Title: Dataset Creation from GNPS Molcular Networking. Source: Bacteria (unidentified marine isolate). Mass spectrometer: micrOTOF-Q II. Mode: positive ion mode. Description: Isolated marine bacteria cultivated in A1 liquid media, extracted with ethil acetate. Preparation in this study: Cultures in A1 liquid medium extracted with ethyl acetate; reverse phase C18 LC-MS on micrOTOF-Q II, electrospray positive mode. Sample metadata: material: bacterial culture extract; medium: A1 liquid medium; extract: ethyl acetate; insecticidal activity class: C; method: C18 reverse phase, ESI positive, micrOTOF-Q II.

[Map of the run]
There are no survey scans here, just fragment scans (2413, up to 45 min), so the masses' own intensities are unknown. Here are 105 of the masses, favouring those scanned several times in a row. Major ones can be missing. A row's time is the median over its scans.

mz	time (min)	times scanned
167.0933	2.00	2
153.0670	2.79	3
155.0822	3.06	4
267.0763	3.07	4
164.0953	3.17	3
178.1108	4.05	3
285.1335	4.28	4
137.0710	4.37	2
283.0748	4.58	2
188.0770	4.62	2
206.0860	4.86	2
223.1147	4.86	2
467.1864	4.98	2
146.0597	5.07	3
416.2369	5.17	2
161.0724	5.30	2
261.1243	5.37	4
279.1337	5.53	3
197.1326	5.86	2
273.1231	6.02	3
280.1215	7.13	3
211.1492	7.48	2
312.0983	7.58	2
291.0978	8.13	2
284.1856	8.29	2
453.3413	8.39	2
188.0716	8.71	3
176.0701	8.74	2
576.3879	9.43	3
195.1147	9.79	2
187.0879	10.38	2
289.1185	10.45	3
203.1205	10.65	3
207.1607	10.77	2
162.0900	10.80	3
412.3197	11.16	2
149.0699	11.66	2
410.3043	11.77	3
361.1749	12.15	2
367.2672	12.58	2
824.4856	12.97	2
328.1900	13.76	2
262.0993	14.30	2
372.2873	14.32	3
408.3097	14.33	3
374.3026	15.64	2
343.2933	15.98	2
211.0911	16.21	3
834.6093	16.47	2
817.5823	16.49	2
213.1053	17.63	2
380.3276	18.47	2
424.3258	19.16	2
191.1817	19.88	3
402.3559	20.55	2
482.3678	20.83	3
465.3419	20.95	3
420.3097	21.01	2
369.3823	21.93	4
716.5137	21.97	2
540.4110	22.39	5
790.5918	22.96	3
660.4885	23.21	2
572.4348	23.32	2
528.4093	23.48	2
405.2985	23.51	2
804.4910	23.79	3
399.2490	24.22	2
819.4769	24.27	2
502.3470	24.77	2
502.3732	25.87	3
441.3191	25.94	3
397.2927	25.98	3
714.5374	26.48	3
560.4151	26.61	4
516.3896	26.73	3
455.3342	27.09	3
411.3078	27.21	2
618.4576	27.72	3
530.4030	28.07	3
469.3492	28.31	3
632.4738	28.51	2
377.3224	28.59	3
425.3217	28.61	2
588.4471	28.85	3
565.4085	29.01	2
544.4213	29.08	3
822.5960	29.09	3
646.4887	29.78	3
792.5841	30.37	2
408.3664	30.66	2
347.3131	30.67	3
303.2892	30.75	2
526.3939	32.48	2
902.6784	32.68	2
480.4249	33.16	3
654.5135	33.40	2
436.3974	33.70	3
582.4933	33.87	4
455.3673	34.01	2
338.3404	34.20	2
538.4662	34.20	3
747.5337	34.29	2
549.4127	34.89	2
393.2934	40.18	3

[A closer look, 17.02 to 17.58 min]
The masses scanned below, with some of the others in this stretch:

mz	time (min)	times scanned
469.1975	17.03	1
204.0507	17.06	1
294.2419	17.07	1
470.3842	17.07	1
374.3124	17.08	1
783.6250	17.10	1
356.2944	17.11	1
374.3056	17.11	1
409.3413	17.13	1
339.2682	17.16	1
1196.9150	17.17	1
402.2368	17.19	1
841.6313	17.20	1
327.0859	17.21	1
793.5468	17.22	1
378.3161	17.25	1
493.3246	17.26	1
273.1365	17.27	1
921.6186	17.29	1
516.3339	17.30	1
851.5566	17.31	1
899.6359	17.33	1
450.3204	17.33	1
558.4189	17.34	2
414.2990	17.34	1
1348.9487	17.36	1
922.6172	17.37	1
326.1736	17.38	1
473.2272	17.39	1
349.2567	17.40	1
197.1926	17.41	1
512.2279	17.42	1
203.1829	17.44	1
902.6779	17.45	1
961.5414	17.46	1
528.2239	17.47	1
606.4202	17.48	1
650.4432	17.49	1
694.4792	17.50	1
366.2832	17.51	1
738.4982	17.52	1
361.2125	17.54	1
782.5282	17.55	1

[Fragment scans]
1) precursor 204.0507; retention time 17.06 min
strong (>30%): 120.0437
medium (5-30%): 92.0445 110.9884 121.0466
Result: Ranked ion formulas (unconfirmed): C7H10NO6+ 0.73. The first would be C7H9NO6 as [M+H]+.

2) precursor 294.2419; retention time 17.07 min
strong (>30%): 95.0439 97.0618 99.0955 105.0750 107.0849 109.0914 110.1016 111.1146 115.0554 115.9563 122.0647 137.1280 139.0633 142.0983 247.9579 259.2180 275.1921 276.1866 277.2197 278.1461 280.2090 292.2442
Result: Fragments with one fitting formula: 111.1146 C8H15+.

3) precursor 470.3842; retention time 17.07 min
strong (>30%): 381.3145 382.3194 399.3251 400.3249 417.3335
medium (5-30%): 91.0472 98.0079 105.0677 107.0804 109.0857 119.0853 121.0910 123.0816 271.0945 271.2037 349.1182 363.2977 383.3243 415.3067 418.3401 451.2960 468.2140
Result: Best ion formula, uncertain: C27H52NO5+. (p = 0.72).
Peak assignments:
417.3335 C27H45O3+ (2 H2O + NH3 lost)
399.3251 C27H43O2+
381.3145 C27H41O+
123.0816 C8H11O+
119.0853 C9H11+
105.0677 C8H9+

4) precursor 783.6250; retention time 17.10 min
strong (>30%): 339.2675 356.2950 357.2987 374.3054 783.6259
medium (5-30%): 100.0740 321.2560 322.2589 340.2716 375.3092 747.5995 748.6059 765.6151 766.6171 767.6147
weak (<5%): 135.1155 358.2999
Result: Best ion formula, uncertain: C48H83N2O6+. (p = 0.89). Likely class: Steroids and steroid derivatives. This ion alone may not settle the call.
Peak assignments:
783.6259 precursor
765.6151 C48H81N2O5+ (H2O lost)
747.5995 C48H79N2O4+ (2 H2O lost)
374.3054 C24H40NO2+
356.2950 C24H38NO+
339.2675 C24H35O+
100.0740 C5H10NO+

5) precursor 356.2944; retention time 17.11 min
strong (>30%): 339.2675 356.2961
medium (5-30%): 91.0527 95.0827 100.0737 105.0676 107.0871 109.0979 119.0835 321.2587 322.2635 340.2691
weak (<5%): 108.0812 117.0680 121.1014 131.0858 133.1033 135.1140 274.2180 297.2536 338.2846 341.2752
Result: Best ion formula, uncertain: C24H38NO+. (p = 0.75).
Peak assignments:
356.2961 precursor
339.2675 C24H35O+ (NH3 lost)
338.2846 C24H36N+ (H2O lost)
321.2587 C24H33+ (H2O + NH3 lost)
297.2536 C22H33+ (C2H5NO lost)
274.2180 C18H28NO+ (C6H10 lost)
131.0858 C10H11+
121.1014 C9H13+
119.0835 C9H11+
117.0680 C9H9+
108.0812 C7H10N+
105.0676 C8H9+
100.0737 C5H10NO+
91.0527 C7H7+

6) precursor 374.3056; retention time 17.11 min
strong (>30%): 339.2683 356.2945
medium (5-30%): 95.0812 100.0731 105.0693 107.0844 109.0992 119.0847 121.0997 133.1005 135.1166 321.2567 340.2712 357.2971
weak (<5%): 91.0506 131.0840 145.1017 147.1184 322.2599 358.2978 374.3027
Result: Best ion formula, uncertain: C24H40NO2+. This ion alone may not settle the call. (p = 0.71).
Peak assignments:
374.3027 precursor
356.2945 C24H38NO+ (H2O lost)
339.2683 C24H35O+ (H2O + NH3 lost)
321.2567 C24H33+ (2 H2O + NH3 lost)
135.1166 C10H15+
133.1005 C10H13+
121.0997 C9H13+
119.0847 C9H11+
109.0992 C8H13+
107.0844 C8H11+
105.0693 C8H9+

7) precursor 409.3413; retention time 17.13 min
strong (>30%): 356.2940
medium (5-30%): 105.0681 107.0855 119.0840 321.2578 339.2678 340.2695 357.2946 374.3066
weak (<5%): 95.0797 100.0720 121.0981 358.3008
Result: Level 3: related to the [M+NH4]+ ion of ChenoDeoxyCholic acid, CC(CCC(=O)O)C1CCC2C3C(O)CC4CC(O)CCC4(C)C3CCC12C, with +HN -O (-0.9840 Da). Ion C24H45N2O3+, neutral C24H41NO3. Likely change: O replaced by NH (such as acid to amide). Treat the relationship as a lead only.
Peak assignments:
374.3066 C24H40NO2+ (H2O + NH3 lost)
356.2940 C24H38NO+ (2 H2O + NH3 lost)
121.0981 C4H13N2O2+
119.0840 C9H11+
107.0855 C8H11+
105.0681 C8H9+

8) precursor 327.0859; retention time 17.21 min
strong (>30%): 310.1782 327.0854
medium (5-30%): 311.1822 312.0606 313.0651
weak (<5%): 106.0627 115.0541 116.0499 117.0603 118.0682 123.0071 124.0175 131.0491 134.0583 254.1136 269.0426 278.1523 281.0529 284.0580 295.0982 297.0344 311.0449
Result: Best ion formula, uncertain: C18H15O6+. A better scan would help confirm this.

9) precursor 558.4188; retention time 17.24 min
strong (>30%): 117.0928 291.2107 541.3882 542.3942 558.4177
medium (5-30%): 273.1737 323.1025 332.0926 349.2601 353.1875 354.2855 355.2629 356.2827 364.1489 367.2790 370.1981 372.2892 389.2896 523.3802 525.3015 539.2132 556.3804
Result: Mass differences fit NH3 to 541.3882, H2O + NH3 to 523.3802.

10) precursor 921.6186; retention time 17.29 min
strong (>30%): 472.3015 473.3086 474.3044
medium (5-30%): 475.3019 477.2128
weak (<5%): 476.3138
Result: Best ion formula, uncertain: C52H86N2NaO10+. (p = 0.89)

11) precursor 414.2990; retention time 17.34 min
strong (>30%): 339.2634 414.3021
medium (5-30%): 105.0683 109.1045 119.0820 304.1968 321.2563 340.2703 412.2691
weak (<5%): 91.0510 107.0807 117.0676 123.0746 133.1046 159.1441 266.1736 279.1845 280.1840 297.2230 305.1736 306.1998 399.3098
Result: The ion is C26H40NO3+. A better scan would help confirm this. (p = 0.91).
Candidates for C26H41NO4 [M+H-H2O]+, with the chance of each:
CC(CCC(=O)NCC(=O)O)C1CCC2C3CC=C4CC(O)CCC4(C)C3CCC12C (17%)
other (83%)
Peak assignments:
414.3021 precursor
339.2634 C24H35O+ (C2H5NO2 lost)
321.2563 C24H33+ (C2H7NO3 lost)
297.2230 C21H29O+
266.1736 C15H24NO3+
117.0676 C9H9+
105.0683 C8H9+

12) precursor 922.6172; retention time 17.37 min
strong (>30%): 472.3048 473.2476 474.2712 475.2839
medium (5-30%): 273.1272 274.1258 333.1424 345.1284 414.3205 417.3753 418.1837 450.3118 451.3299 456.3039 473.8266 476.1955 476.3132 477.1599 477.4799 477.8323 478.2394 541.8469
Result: Best ion formula, uncertain: C52H86N2NaO10+. The selected precursor is its M+1 isotope peak. (p = 0.54)

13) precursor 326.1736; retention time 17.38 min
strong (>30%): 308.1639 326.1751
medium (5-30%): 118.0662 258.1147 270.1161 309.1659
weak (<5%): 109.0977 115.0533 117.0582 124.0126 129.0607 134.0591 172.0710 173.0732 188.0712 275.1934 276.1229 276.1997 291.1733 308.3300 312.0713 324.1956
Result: Mass differences fit H2O to 308.1639.

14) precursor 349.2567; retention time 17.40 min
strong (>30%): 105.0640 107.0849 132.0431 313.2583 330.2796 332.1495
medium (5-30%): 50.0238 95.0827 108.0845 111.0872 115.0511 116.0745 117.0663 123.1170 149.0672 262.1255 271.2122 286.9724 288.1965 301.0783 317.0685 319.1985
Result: Fragments with one fitting formula: 123.1170 C9H15+, 105.0640 C3H9N2O2+.

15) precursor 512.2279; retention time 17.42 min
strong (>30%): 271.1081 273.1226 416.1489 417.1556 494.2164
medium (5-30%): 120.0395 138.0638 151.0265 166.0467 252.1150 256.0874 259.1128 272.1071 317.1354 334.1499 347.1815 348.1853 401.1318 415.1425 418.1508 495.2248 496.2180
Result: Mass differences fit H2O to 494.2164. Ranked ion formulas (unconfirmed): C28H34NO8+ 0.88. Assuming C28H34NO8+: fragment formulas: 494.2164 C28H32NO7+, 418.1508 C21H24NO8+, 416.1489 C25H22NO5+, 401.1318 C25H21O5+, 334.1499 C14H24NO8+, 317.1354 C18H21O5+, 272.1071 C19H14NO+, 271.1081 C20H15O+, 259.1128 C19H15O+.

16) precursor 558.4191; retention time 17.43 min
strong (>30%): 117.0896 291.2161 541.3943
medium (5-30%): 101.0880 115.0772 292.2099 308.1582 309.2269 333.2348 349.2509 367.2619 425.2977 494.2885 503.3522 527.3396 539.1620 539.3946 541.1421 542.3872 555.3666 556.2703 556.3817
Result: Mass differences fit NH3 to 541.3943.

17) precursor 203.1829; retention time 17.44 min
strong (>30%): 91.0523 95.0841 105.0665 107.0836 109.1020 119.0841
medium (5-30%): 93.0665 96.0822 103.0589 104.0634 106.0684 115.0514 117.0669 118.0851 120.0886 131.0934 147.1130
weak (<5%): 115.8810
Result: No annotation.

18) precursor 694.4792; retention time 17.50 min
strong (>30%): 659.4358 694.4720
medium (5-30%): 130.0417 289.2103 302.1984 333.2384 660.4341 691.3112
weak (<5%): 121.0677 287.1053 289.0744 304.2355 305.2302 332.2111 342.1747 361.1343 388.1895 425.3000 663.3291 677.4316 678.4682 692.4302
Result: Mass differences fit H2O + NH3 to 659.4358. Ranked ion formulas (unconfirmed): C37H70NNaO7P+ 0.09.

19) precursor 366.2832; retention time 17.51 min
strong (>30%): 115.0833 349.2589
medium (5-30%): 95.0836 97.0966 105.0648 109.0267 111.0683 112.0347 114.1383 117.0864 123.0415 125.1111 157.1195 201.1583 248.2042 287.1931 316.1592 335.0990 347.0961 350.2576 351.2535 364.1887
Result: Not annotated.

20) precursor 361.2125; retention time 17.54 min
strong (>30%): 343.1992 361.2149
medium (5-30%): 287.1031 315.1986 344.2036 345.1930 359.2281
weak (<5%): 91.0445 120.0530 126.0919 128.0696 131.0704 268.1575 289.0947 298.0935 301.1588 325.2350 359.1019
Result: Best ion formula, uncertain: C20H29N2O4+. (p = 0.58).
Peak assignments:
343.1992 C20H27N2O3+ (H2O lost)

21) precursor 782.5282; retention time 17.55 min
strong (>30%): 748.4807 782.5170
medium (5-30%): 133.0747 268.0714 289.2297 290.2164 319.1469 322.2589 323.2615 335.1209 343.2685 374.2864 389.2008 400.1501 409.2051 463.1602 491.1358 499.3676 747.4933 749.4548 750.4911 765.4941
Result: Mass differences fit NH3 to 765.4941, H2O + NH3 to 747.4933.

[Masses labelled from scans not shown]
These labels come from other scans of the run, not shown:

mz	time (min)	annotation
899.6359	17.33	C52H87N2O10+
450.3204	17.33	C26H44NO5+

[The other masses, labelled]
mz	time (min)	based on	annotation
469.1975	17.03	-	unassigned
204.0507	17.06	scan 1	unassigned
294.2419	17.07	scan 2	unassigned
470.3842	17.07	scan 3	tentatively C27H52NO5+
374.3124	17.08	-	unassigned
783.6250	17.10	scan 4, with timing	probably [2M+H]+ of the molecule that gives 409.3413 (C24H41NO3)
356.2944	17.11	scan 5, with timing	probably [M+H-2H2O]+ of the molecule that gives 409.3413 (C24H41NO3)
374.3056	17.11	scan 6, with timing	probably [M+H-H2O]+ of the molecule that gives 409.3413 (C24H41NO3)
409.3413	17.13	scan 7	probably C24H41NO3 [M+NH4]+
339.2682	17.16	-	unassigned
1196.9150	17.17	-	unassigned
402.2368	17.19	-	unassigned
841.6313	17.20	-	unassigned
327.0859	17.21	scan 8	tentatively C18H15O6+
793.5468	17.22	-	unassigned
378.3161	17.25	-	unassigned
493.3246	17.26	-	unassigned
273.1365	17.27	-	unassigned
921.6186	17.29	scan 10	tentatively C52H86N2NaO10+
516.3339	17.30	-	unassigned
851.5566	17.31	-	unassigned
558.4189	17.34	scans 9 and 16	unassigned
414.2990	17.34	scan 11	probably C26H40NO3+
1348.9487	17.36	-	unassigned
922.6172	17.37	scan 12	perhaps an isotope peak of C52H86N2NaO10+
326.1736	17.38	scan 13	unassigned
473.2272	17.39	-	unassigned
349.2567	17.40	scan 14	unassigned
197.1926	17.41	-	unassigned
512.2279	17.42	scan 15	unassigned
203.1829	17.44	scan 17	unassigned
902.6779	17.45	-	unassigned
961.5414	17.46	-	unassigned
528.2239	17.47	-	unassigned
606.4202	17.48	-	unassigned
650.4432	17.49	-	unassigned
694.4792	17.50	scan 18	unassigned
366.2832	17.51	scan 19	unassigned
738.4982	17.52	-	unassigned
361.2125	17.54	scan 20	tentatively C20H29N2O4+
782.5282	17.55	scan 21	unassigned

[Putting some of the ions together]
- At 17.13 min, 4 masses probably come from one molecule, C24H41NO3: 409.3413 [M+NH4]+, 374.3056 [M+H-H2O]+, 356.2944 [M+H-2H2O]+ and 783.6250 [2M+H]+.